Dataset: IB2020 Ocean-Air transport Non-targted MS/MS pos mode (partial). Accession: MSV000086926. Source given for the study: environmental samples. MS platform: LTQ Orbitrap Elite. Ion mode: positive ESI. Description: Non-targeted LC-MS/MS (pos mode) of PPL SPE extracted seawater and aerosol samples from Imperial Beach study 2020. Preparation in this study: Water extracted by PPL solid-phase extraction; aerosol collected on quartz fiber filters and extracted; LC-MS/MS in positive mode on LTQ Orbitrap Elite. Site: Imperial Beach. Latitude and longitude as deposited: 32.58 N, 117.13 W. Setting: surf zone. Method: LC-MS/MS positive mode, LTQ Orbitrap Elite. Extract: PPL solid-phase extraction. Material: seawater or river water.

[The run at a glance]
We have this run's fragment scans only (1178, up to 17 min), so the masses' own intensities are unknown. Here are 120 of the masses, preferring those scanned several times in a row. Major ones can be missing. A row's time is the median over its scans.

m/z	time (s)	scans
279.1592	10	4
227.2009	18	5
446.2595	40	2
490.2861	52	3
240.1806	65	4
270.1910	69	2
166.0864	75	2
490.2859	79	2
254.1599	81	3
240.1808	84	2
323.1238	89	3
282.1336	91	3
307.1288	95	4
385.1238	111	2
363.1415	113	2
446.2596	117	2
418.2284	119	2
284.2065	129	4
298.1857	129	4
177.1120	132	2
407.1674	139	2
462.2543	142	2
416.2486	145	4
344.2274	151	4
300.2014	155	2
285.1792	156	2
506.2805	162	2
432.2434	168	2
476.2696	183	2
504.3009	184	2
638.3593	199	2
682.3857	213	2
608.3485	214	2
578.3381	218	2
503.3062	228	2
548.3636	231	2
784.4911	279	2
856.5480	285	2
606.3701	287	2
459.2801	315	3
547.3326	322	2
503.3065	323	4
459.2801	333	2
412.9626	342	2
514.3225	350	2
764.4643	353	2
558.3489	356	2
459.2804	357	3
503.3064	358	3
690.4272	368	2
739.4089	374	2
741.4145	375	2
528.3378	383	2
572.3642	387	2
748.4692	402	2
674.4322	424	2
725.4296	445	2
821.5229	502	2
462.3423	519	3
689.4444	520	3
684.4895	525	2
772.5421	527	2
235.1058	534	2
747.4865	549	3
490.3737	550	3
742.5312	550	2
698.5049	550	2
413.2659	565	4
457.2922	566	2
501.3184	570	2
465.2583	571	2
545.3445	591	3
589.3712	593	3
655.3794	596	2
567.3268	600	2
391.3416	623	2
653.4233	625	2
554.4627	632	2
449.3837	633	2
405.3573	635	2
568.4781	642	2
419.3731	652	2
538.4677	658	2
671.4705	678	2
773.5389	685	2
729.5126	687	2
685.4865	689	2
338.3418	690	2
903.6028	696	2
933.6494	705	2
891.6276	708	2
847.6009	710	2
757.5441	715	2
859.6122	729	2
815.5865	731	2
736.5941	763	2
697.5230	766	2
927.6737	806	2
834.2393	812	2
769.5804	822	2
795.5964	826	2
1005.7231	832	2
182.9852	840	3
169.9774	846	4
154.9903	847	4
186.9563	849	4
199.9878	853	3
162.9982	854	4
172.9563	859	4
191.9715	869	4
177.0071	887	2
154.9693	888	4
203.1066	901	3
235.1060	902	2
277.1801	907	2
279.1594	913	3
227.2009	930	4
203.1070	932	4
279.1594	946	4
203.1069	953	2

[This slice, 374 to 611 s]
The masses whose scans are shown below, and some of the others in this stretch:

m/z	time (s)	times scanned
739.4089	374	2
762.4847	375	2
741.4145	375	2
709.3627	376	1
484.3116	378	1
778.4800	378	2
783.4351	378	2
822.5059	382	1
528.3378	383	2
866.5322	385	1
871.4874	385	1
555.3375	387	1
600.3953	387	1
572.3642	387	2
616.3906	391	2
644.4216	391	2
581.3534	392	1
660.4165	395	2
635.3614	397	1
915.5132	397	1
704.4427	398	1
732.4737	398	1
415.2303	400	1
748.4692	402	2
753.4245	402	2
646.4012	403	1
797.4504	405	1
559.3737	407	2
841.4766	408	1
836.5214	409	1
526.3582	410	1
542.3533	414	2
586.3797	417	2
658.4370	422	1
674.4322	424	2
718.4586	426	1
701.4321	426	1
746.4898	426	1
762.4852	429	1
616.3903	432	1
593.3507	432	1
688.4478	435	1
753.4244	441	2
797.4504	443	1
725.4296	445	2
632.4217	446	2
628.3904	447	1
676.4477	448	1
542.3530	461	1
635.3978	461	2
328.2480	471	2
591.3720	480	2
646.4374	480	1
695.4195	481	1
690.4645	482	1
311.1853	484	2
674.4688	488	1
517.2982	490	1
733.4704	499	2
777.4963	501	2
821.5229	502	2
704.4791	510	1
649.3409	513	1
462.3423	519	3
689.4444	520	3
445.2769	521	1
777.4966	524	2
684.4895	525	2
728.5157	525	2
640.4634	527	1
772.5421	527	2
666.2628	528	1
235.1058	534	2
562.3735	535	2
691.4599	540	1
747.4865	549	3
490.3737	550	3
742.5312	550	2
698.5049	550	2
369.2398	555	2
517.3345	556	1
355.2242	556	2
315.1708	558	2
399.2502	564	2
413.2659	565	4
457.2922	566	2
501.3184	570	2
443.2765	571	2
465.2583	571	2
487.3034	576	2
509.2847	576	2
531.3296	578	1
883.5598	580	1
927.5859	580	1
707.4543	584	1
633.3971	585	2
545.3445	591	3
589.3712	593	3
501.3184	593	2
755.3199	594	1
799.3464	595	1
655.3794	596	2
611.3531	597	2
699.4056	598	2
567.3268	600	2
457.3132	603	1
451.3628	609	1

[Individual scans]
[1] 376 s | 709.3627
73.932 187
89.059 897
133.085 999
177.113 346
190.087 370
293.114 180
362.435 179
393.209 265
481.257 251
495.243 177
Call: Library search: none. Formula: undetermined. By mass alone: 89.059 C4H9O2+. Commonly read as 89.059 (polyethylene glycol unit), though other structures fit.

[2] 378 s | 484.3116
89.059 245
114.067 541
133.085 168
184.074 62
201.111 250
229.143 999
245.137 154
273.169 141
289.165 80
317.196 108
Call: Likely formula C22H42O10 ([M+NH4]+, ion C22H46NO10+).
Assigned peaks: m/z 89.059 C4H9O2+; m/z 201.111 C10H17O4+; m/z 229.143 C12H21O4+; m/z 245.137 C12H21O5+
Candidates for C22H42O10 [M+NH4]+, with the chance of each: O=C(O)CCCCCCCCC(=O)OCCOCCOCCOCCOCCOCCO (in silico): 0.18; bis[2-[2-(2-hydroxyethoxy)ethoxy]ethyl] decanedioate, O=C(CCCCCCCCC(=O)OCCOCCOCCO)OCCOCCOCCO: 0.06; none of these: 0.76

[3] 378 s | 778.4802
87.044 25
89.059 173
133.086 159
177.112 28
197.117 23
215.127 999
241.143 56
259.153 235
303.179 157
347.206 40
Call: Likely formula C35H68O17 ([M+NH4]+, ion C35H72NO17+).
Assigned peaks: m/z 89.059 C4H9O2+; m/z 215.127 C11H19O4+; m/z 241.143 C13H21O4+; m/z 259.153 C13H23O5+; m/z 303.179 C15H27O6+; m/z 347.206 C17H31O7+
Candidates for C35H68O17 [M+NH4]+, with the chance of each: O=C(O)CCCCCCCC(=O)OCCOCCOCCOCCOCCOCCOCCOCCOCCOCCOCCOCCOCCO (in silico): 0.22; none of these: 0.78

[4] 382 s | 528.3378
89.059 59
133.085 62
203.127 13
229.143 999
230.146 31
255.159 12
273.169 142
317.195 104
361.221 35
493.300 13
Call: Likely formula C24H46O11 ([M+NH4]+, ion C24H50NO11+).
Assigned peaks: m/z 89.059 C4H9O2+; m/z 229.143 C12H21O4+; m/z 273.169 C14H25O5+

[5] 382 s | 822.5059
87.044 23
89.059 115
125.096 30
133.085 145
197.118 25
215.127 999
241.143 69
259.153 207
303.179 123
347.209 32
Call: Likely formula C37H72O18 ([M+NH4]+, ion C37H76NO18+).
Assigned peaks: m/z 89.059 C4H9O2+; m/z 215.127 C11H19O4+; m/z 241.143 C13H21O4+; m/z 259.153 C13H23O5+; m/z 303.179 C15H27O6+
Candidates for C37H72O18 [M+NH4]+, with the chance of each: O=C(O)CCCCCCCC(=O)OCCOCCOCCOCCOCCOCCOCCOCCOCCOCCOCCOCCOCCOCCO (in silico): 0.17; none of these: 0.83

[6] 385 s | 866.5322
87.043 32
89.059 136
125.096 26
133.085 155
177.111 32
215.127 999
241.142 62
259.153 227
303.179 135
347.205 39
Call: Likely formula C39H76O19 ([M+NH4]+, ion C39H80NO19+).
Assigned peaks: m/z 89.059 C4H9O2+; m/z 215.127 C11H19O4+; m/z 241.142 C13H21O4+; m/z 259.153 C13H23O5+; m/z 303.179 C15H27O6+
Candidates for C39H76O19 [M+NH4]+, with the chance of each: O=C(O)CCCCCCCC(=O)OCCOCCOCCOCCOCCOCCOCCOCCOCCOCCOCCOCCOCCOCCOCCO (in silico): 0.20; none of these: 0.80

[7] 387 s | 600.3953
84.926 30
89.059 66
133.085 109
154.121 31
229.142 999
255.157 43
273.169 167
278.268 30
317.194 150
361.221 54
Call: Likely formula C28H54O12 ([M+NH4]+, ion C28H58NO12+). Likely class: Fatty Acyls.
Assigned peaks: m/z 89.059 C4H9O2+; m/z 229.142 C12H21O4+; m/z 273.169 C14H25O5+; m/z 317.194 C16H29O6+

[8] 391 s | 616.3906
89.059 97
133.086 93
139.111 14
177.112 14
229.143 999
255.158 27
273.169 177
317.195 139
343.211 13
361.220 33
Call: Likely formula C28H54O13 ([M+NH4]+, ion C28H58NO13+).
Assigned peaks: m/z 89.059 C4H9O2+; m/z 229.143 C12H21O4+; m/z 273.169 C14H25O5+; m/z 317.195 C16H29O6+
Candidates for C28H54O13 [M+NH4]+, with the chance of each: O=C(CCCCCCCCC(=O)OCCOCCOCCOCCOCCO)OCCOCCOCCOCCO (in silico): 0.09; O=C(O)CCCCCCCCC(=O)OCCOCCOCCOCCOCCOCCOCCOCCOCCO (in silico): 0.07; none of these: 0.84

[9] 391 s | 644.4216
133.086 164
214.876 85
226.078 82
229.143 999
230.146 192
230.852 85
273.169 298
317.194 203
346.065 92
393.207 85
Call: Likely formula C30H58O13 ([M+NH4]+, ion C30H62NO13+). A better scan would help confirm this.
Assigned peaks: m/z 229.143 C12H21O4+; m/z 273.169 C14H25O5+; m/z 317.194 C16H29O6+

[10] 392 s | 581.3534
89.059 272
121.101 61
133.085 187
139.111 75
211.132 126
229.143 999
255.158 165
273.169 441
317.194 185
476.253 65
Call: Appears at about the same time as scan 8, and the two masses fit one molecule, C28H54O13, as [M+NH4]+ there and [M+H-H2O]+ here. That would make the ion C28H53O12+.
Assigned peaks: m/z 89.059 C4H9O2+; m/z 121.101 C9H13+; m/z 139.111 C9H15O+; m/z 211.132 C12H19O3+; m/z 229.143 C12H21O4+; m/z 255.158 C14H23O4+; m/z 273.169 C14H25O5+; m/z 317.194 C16H29O6+

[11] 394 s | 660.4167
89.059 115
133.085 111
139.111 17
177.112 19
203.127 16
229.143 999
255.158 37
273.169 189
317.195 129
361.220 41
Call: Likely formula C30H58O14 ([M+NH4]+, ion C30H62NO14+).
Assigned peaks: m/z 89.059 C4H9O2+; m/z 229.143 C12H21O4+; m/z 273.169 C14H25O5+; m/z 317.195 C16H29O6+; m/z 361.220 C18H33O7+
Candidates for C30H58O14 [M+NH4]+, with the chance of each: O=C(CCCCCCCCC(=O)OCCOCCOCCOCCOCCO)OCCOCCOCCOCCOCCO (in silico): 0.11; O=C(O)CCCCCCCCC(=O)OCCOCCOCCOCCOCCOCCOCCOCCOCCOCCO (in silico): 0.05; none of these: 0.84

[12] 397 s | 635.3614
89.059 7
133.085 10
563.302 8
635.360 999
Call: Likely formula C29H56O13 ([M+Na]+, ion C29H56NaO13+). Another ion of the same compound would help confirm this.
Assigned peaks: m/z 89.059 C4H9O2+; m/z 635.360 precursor

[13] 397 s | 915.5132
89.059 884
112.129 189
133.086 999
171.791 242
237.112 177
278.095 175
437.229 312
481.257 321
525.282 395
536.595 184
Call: Tentative composition C41H80NaO20+. Another ion of the same compound would help confirm this.
Assigned peaks: m/z 89.059 C4H9O2+; m/z 237.112 C13H17O4+; m/z 481.257 C29H37O6+

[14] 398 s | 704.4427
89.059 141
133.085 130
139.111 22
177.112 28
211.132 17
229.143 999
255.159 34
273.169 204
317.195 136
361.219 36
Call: Likely formula C32H62O15 ([M+NH4]+, ion C32H66NO15+).
Assigned peaks: m/z 89.059 C4H9O2+; m/z 229.143 C12H21O4+; m/z 273.169 C14H25O5+; m/z 317.195 C16H29O6+
Candidates for C32H62O15 [M+NH4]+, with the chance of each: O=C(O)CCCCCCCCC(=O)OCCOCCOCCOCCOCCOCCOCCOCCOCCOCCOCCO (in silico): 0.12; O=C(CCCCCCCCC(=O)OCCOCCOCCOCCOCCOCCO)OCCOCCOCCOCCOCCO (in silico): 0.04; none of these: 0.84

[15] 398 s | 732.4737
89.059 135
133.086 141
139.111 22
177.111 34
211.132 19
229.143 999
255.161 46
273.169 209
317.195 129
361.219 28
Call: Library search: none. Formula: undetermined. By mass alone: 89.059 C4H9O2+.

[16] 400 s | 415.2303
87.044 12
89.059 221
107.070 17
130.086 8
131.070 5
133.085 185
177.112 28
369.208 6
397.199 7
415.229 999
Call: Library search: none. Candidate ion formulas, none certain: C19H36NaO8+ 0.63. Top candidate: [M+Na]+ of C19H36O8. Under C19H36NaO8+: fragments: 177.112 C8H17O4+, 107.070 C4H11O3+, 89.059 C4H9O2+, 87.044 C4H7O2+.

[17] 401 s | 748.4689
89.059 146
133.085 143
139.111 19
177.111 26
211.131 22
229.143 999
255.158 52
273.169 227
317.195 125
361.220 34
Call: Likely formula C34H66O16 ([M+NH4]+, ion C34H70NO16+).
Assigned peaks: m/z 89.059 C4H9O2+; m/z 229.143 C12H21O4+; m/z 255.158 C14H23O4+; m/z 273.169 C14H25O5+; m/z 317.195 C16H29O6+
Candidates for C34H66O16 [M+NH4]+, with the chance of each: O=C(O)CCCCCCCCC(=O)OCCOCCOCCOCCOCCOCCOCCOCCOCCOCCOCCOCCO (in silico): 0.09; O=C(CCCCCCCCC(=O)OCCOCCOCCOCCOCCOCCO)OCCOCCOCCOCCOCCOCCO (in silico): 0.07; none of these: 0.84

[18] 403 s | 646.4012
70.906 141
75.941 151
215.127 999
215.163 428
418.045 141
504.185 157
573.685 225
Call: Likely formula C29H56O14 ([M+NH4]+, ion C29H60NO14+). A better scan would help confirm this.
Assigned peaks: m/z 215.127 C11H19O4+; m/z 215.163 C12H23O3+
Candidates for C29H56O14 [M+NH4]+, with the chance of each: COC(=O)CCCCCCC(=O)OCCOCCOCCOCCOCCOCCOCCOCCOCCOCCO (in silico): 0.07; O=C(O)CCCCCCCC(=O)OCCOCCOCCOCCOCCOCCOCCOCCOCCOCCO (in silico): 0.03; none of these: 0.90

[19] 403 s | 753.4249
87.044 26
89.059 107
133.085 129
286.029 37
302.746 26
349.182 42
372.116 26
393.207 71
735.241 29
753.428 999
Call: Comes out with scan 17, and together they fit one molecule, C34H66O16, as [M+NH4]+ there and [M+Na]+ here. Without that clue: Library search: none. Formula: undetermined. By mass alone: 89.059 C4H9O2+, 87.044 C4H7O2+. Commonly read as 89.059 (polyethylene glycol unit), though other structures fit.

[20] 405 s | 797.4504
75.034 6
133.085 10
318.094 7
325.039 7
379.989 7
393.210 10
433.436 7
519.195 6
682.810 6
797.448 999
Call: Likely formula C36H70O17 ([M+Na]+, ion C36H70NaO17+). Another ion of the same compound would help confirm this.
Assigned peaks: m/z 318.094 C13H18O9+•; m/z 325.039 C10H13O12+; m/z 393.210 C18H33O9+; m/z 433.436 C28H58NaO+; m/z 797.448 precursor

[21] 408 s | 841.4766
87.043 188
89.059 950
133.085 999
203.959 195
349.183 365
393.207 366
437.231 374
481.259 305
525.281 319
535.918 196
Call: Likely formula C38H74O18 ([M+Na]+, ion C38H74NaO18+). Another ion of the same compound would help confirm this.
Assigned peaks: m/z 87.043 C4H7O2+; m/z 89.059 C4H9O2+; m/z 349.183 C14H30NaO8+; m/z 393.207 C16H34NaO9+; m/z 437.231 C27H33O5+; m/z 481.259 C20H42NaO11+

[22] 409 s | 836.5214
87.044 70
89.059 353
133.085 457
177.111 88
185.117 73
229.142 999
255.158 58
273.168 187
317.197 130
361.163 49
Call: Comes out with scan 21, and together they fit one molecule, C38H74O18, as [M+Na]+ there and [M+NH4]+ here. That would make the ion C38H78NO18+.
Assigned peaks: m/z 87.044 C4H7O2+; m/z 89.059 C4H9O2+; m/z 177.111 C8H17O4+; m/z 185.117 C10H17O3+; m/z 229.142 C12H21O4+; m/z 255.158 C14H23O4+; m/z 273.168 C14H25O5+; m/z 317.197 C19H27NO3+•; m/z 361.163 C20H25O6+
Candidates for C38H74O18 [M+NH4]+, with the chance of each: O=C(O)CCCCCCCCC(=O)OCCOCCOCCOCCOCCOCCOCCOCCOCCOCCOCCOCCOCCOCCO (in silico): 0.09; O=C(CCCCCCCCC(=O)OCCOCCOCCOCCOCCOCCOCCO)OCCOCCOCCOCCOCCOCCOCCO (in silico): 0.04; none of these: 0.87

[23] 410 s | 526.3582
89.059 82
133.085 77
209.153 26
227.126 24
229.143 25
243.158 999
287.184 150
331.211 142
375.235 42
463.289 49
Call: Tentative composition C25H52NO10+. Another ion of the same compound would help confirm this.
Assigned peaks: m/z 89.059 C4H9O2+; m/z 243.158 C13H23O4+; m/z 287.184 C15H27O5+; m/z 463.289 C23H43O9+

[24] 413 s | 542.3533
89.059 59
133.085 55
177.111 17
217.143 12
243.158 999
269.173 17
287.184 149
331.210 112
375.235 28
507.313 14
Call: Likely formula C25H48O11 ([M+NH4]+, ion C25H52NO11+).
Assigned peaks: m/z 89.059 C4H9O2+; m/z 243.158 C13H23O4+; m/z 287.184 C15H27O5+
Candidates for C25H48O11 [M+NH4]+, with the chance of each: O=C(O)CCCCCCCCCC(=O)OCCOCCOCCOCCOCCOCCOCCO (in silico): 0.16; none of these: 0.84

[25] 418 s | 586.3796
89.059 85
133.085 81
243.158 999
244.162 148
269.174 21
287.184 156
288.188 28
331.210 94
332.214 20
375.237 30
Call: Likely formula C27H52O12 ([M+NH4]+, ion C27H56NO12+).
Assigned peaks: m/z 89.059 C4H9O2+; m/z 243.158 C13H23O4+; m/z 287.184 C15H27O5+
Candidates for C27H52O12 [M+NH4]+, with the chance of each: O=C(CCCCCCCCCC(=O)OCCOCCOCCOCCO)OCCOCCOCCOCCO (in silico): 0.15; none of these: 0.85

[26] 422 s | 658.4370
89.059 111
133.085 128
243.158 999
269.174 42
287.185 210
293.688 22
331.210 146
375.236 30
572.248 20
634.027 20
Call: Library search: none. Candidate ion formulas, none certain: C31H64NO13+ 0.61. Top candidate: [M+NH4]+ of C31H60O13. Under C31H64NO13+: fragment formulas: 331.210 C17H31O6+, 287.185 C15H27O5+, 269.174 C15H25O4+, 243.158 C13H23O4+, 89.059 C4H9O2+.

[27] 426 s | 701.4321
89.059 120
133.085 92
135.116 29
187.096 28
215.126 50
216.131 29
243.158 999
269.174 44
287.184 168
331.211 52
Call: Tentative composition C33H65O15+. Another ion of the same compound would help confirm this.
Assigned peaks: m/z 89.059 C4H9O2+; m/z 215.126 C11H19O4+; m/z 243.158 C13H23O4+; m/z 269.174 C15H25O4+; m/z 287.184 C15H27O5+; m/z 331.211 C17H31O6+

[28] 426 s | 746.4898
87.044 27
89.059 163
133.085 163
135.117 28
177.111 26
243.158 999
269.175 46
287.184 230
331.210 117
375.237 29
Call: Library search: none. Formula: undetermined. By mass alone: 89.059 C4H9O2+. Commonly read as 89.059 (polyethylene glycol unit), though other structures fit.

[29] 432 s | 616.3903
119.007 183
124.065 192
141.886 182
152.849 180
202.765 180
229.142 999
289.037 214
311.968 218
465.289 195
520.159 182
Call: Composition C28H58NO13+; not identified further. A better scan would help confirm this.

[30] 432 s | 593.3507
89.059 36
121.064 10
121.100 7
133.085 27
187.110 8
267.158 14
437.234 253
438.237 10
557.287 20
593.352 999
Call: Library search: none. Formula: undetermined. By mass alone: 89.059 C4H9O2+.

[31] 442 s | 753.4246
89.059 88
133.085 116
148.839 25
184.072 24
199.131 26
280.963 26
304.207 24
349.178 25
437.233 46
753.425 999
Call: Likely formula C34H66O16 ([M+Na]+, ion C34H66NaO16+). Another ion of the same compound would help confirm this.
Assigned peaks: m/z 89.059 C4H9O2+; m/z 199.131 C11H19O3+; m/z 349.178 C23H25O3+; m/z 437.233 C18H38NaO10+; m/z 753.425 precursor

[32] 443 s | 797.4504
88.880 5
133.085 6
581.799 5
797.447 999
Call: Tentative composition C36H70NaO17+. Another ion of the same compound would help confirm this.

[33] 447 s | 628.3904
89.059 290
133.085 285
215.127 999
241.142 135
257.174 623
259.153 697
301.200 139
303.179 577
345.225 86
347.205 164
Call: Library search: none. Candidate ion formulas, none certain: C29H58NO13+ 0.61. Top candidate: [M+NH4]+ of C29H54O13. Under C29H58NO13+: fragment formulas: 347.205 C17H31O7+, 345.225 C18H33O6+, 303.179 C15H27O6+, 301.200 C16H29O5+, 259.153 C13H23O5+, 257.174 C14H25O4+, 241.142 C13H21O4+, 215.127 C11H19O4+, 89.059 C4H9O2+.

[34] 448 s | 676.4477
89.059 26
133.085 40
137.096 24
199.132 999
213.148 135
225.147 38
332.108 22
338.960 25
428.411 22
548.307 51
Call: Likely formula C31H62O14 ([M+NH4]+, ion C31H66NO14+).
Assigned peaks: m/z 199.132 C11H19O3+; m/z 213.148 C12H21O3+

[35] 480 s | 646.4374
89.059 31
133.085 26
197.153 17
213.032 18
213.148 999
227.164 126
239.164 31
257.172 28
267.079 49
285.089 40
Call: Tentative composition C30H64NO13+. This spectrum alone may not be enough to confirm it.
Assigned peaks: m/z 213.148 C12H21O3+; m/z 227.164 C13H23O3+
Candidates for C30H60O13 [M+NH4]+, with the chance of each: CCCCCCCC(=O)OCCOCCOCCOCCOCCOCCOCCOCCOCCOCCOCCO: 0.38; CCCCC(CC)C(=O)OCCOCCOCCOCCOCCOCCOCCOCCOCCOCCOCCO: 0.04; none of these: 0.58

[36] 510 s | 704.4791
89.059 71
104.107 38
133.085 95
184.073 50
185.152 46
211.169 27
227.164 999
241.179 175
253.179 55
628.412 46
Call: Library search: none. Formula: undetermined. By mass alone: 89.059 C4H9O2+.

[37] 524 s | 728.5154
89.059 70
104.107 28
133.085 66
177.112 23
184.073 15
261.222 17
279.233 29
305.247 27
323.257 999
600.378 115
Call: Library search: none. Formula: undetermined. By mass alone: 89.059 C4H9O2+.

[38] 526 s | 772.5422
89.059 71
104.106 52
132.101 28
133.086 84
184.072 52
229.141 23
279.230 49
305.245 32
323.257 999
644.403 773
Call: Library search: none. Formula: undetermined. By mass alone: 89.059 C4H9O2+.

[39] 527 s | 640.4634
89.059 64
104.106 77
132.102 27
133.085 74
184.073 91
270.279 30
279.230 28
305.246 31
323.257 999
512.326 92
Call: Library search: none. Formula: undetermined. By mass alone: 104.106 C5H14NO+, 89.059 C4H9O2+.

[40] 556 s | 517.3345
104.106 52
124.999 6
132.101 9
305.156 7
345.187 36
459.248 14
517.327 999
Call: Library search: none. Formula: undetermined. By mass alone: 132.101 C6H14NO2+, 104.106 C5H14NO+. Commonly read as 104.106 (choline), though other structures fit.

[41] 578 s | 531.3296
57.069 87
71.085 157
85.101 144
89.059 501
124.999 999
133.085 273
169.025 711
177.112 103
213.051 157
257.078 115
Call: Likely formula C24H51O10P ([M+H]+, ion C24H52O10P+).
Assigned peaks: m/z 57.069 C4H9+; m/z 71.085 C5H11+; m/z 85.101 C6H13+; m/z 89.059 C4H9O2+; m/z 124.999 C2H6O4P+; m/z 169.025 C4H10O5P+; m/z 177.112 C8H17O4+; m/z 213.051 C6H14O6P+; m/z 257.078 C8H18O7P+
Candidates for C24H51O10P [M+H]+, with the chance of each: CCCCCCCCCCCCOCCOCCOCCOCCOCCOCCOP(=O)(O)O (in silico): 0.21; none of these: 0.79

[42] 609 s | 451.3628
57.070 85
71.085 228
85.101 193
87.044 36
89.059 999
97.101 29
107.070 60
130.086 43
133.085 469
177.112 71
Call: Composition C24H51O7+; not identified further. Likely class: Organooxygen compounds.
Assigned peaks: m/z 57.070 C4H9+; m/z 71.085 C5H11+; m/z 85.101 C6H13+; m/z 107.070 C4H11O3+

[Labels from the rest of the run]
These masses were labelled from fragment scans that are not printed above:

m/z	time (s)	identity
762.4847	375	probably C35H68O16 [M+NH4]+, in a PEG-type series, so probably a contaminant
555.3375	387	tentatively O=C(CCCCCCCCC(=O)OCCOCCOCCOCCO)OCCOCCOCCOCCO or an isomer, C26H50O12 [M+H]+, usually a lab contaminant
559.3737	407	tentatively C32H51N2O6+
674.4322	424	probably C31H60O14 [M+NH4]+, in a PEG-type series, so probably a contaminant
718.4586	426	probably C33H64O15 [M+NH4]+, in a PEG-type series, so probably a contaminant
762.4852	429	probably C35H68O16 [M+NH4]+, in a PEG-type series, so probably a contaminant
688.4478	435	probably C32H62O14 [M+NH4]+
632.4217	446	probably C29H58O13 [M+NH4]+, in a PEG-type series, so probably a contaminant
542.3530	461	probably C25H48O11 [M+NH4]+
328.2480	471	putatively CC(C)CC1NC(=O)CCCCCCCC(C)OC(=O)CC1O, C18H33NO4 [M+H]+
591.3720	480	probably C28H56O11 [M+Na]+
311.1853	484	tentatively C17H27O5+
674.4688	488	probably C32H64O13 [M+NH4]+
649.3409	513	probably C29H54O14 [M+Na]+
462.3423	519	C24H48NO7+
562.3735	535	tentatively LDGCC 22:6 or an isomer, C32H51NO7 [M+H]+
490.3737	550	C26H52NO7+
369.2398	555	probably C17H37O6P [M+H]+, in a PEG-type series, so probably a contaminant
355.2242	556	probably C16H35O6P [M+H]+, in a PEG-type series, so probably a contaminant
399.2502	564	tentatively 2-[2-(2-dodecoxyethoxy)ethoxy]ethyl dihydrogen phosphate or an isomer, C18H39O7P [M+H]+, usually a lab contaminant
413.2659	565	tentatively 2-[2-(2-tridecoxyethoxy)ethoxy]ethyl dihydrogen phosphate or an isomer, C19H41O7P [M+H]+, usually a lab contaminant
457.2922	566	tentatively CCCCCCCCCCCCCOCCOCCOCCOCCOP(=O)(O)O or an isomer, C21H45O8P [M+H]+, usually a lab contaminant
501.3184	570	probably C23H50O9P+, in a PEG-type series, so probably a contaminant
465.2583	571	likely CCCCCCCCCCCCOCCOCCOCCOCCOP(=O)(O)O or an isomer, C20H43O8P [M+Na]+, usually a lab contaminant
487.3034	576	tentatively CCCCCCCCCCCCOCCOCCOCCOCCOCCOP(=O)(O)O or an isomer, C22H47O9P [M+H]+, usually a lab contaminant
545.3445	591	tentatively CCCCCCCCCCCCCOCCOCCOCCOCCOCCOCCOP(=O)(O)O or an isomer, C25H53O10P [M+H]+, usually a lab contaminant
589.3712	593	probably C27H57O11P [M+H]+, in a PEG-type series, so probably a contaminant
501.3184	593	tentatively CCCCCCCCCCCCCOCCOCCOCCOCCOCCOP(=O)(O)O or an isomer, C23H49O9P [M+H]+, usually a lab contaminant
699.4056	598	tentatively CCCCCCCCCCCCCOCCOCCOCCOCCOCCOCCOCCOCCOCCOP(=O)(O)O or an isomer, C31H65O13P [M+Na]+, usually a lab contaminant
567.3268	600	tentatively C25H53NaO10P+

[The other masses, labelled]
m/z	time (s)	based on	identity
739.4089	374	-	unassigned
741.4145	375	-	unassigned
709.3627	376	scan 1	unassigned
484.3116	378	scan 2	probably C22H42O10 [M+NH4]+, in a PEG-type series, so probably a contaminant
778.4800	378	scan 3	probably C35H68O17 [M+NH4]+, in a PEG-type series, so probably a contaminant
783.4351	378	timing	probably [M+Na]+ of the molecule that gives 778.4800 (C35H68O17), in a PEG-type series, so probably a contaminant
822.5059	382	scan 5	probably C37H72O18 [M+NH4]+, in a PEG-type series, so probably a contaminant
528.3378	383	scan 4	probably C24H46O11 [M+NH4]+, in a PEG-type series, so probably a contaminant
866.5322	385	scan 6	probably C39H76O19 [M+NH4]+, in a PEG-type series, so probably a contaminant
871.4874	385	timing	probably [M+Na]+ of the molecule that gives 866.5322 (C39H76O19), in a PEG-type series, so probably a contaminant
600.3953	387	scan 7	probably C28H54O12 [M+NH4]+
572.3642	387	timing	probably [M+NH4]+ of the molecule that gives 555.3375 (tentatively O=C(CCCCCCCCC(=O)OCCOCCOCCOCCO)OCCOCCOCCOCCO or an isomer), usually a lab contaminant
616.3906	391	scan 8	probably C28H54O13 [M+NH4]+, in a PEG-type series, so probably a contaminant
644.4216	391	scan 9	probably C30H58O13 [M+NH4]+
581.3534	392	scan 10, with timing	probably [M+H-H2O]+ of the molecule that gives 616.3906 (C28H54O13), in a PEG-type series, so probably a contaminant
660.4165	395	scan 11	probably C30H58O14 [M+NH4]+, in a PEG-type series, so probably a contaminant
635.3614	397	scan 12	probably C29H56O13 [M+Na]+
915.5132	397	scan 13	tentatively C41H80NaO20+
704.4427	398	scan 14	probably C32H62O15 [M+NH4]+, in a PEG-type series, so probably a contaminant
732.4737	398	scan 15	unassigned
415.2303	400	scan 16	unassigned
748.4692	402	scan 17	probably C34H66O16 [M+NH4]+, in a PEG-type series, so probably a contaminant
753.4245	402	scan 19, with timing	probably [M+Na]+ of the molecule that gives 748.4692 (C34H66O16), in a PEG-type series, so probably a contaminant
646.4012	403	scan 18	probably C29H56O14 [M+NH4]+
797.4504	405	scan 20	probably C36H70O17 [M+Na]+
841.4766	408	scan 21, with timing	probably [M+Na]+ of the molecule that gives 836.5214 (C38H74O18), in a PEG-type series, so probably a contaminant
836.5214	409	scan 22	probably C38H74O18 [M+NH4]+, in a PEG-type series, so probably a contaminant
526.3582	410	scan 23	tentatively C25H52NO10+
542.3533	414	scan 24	probably C25H48O11 [M+NH4]+, in a PEG-type series, so probably a contaminant
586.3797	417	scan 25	probably C27H52O12 [M+NH4]+, in a PEG-type series, so probably a contaminant
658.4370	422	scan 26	unassigned
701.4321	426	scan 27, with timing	probably [M+H]+ of the molecule that gives 718.4586 (C33H64O15), in a PEG-type series, so probably a contaminant
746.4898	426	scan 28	unassigned
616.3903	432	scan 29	probably C28H58NO13+
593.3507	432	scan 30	unassigned
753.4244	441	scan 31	probably C34H66O16 [M+Na]+
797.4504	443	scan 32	tentatively C36H70NaO17+
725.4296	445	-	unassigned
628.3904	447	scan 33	unassigned
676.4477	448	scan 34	probably C31H62O14 [M+NH4]+, in a PEG-type series, so probably a contaminant
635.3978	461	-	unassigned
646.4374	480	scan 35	tentatively C30H64NO13+
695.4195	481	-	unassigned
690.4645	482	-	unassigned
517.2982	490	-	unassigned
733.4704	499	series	likely an ethoxylated polymer, one of a series 44.026 Da apart in neutral mass
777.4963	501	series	likely an ethoxylated polymer, one of a series 44.026 Da apart in neutral mass
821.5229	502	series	likely an ethoxylated polymer, one of a series 44.026 Da apart in neutral mass
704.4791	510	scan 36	unassigned
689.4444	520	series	likely an ethoxylated polymer, one of a series 44.026 Da apart in neutral mass
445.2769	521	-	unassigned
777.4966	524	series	likely an ethoxylated polymer, one of a series 44.026 Da apart in neutral mass
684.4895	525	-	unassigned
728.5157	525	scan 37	unassigned
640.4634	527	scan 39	unassigned
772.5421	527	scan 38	unassigned
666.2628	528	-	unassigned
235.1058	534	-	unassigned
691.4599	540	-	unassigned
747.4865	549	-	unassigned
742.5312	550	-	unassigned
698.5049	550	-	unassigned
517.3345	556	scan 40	unassigned
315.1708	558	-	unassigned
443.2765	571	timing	probably [M+H]+ of the molecule that gives 465.2583 (likely CCCCCCCCCCCCOCCOCCOCCOCCOP(=O)(O)O or an isomer), usually a lab contaminant
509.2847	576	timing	probably [M+Na]+ of the molecule that gives 487.3034 (tentatively CCCCCCCCCCCCOCCOCCOCCOCCOCCOP(=O)(O)O or an isomer), usually a lab contaminant
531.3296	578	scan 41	probably C24H51O10P [M+H]+, in a PEG-type series, so probably a contaminant
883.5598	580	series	likely an ethoxylated polymer, one of a series 44.026 Da apart in neutral mass
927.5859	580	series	likely an ethoxylated polymer, one of a series 44.026 Da apart in neutral mass
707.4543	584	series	likely an ethoxylated polymer, one of a series 44.026 Da apart in neutral mass
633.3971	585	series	likely an ethoxylated polymer, one of a series 44.026 Da apart in neutral mass
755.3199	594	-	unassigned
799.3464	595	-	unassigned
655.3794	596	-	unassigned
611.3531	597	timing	probably [M+Na]+ of the molecule that gives 589.3712 (C27H57O11P), in a PEG-type series, so probably a contaminant
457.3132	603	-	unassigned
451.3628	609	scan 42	C24H51O7+

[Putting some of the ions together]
- At 378 s, 2 masses probably come from one molecule, C35H68O17, in a PEG-type series, so probably a contaminant: 778.4800 [M+NH4]+ and 783.4351 [M+Na]+.
- At 385 s, 2 masses probably come from one molecule, C39H76O19, in a PEG-type series, so probably a contaminant: 866.5322 [M+NH4]+ and 871.4874 [M+Na]+.
- At 387 s, 2 masses probably come from one molecule, tentatively O=C(CCCCCCCCC(=O)OCCOCCOCCOCCO)OCCOCCOCCOCCO or an isomer (C26H50O12), usually a lab contaminant: 555.3375 [M+H]+ and 572.3642 [M+NH4]+.
- At 391 s, 2 masses probably come from one molecule, C28H54O13, in a PEG-type series, so probably a contaminant: 616.3906 [M+NH4]+ and 581.3534 [M+H-H2O]+.
- At 402 s, 2 masses probably come from one molecule, C34H66O16, in a PEG-type series, so probably a contaminant: 748.4692 [M+NH4]+ and 753.4245 [M+Na]+.
- At 409 s, 2 masses probably come from one molecule, C38H74O18, in a PEG-type series, so probably a contaminant: 836.5214 [M+NH4]+ and 841.4766 [M+Na]+.
- At 426 s, 2 masses probably come from one molecule, C33H64O15, in a PEG-type series, so probably a contaminant: 718.4586 [M+NH4]+ and 701.4321 [M+H]+.
- At 571 s, 2 masses probably come from one molecule, likely CCCCCCCCCCCCOCCOCCOCCOCCOP(=O)(O)O or an isomer (C20H43O8P), usually a lab contaminant: 465.2583 [M+Na]+ and 443.2765 [M+H]+.
- At 576 s, 2 masses probably come from one molecule, tentatively CCCCCCCCCCCCOCCOCCOCCOCCOCCOP(=O)(O)O or an isomer (C22H47O9P), usually a lab contaminant: 487.3034 [M+H]+ and 509.2847 [M+Na]+.
- At 593 s, 2 masses probably come from one molecule, C27H57O11P, in a PEG-type series, so probably a contaminant: 589.3712 [M+H]+ and 611.3531 [M+Na]+.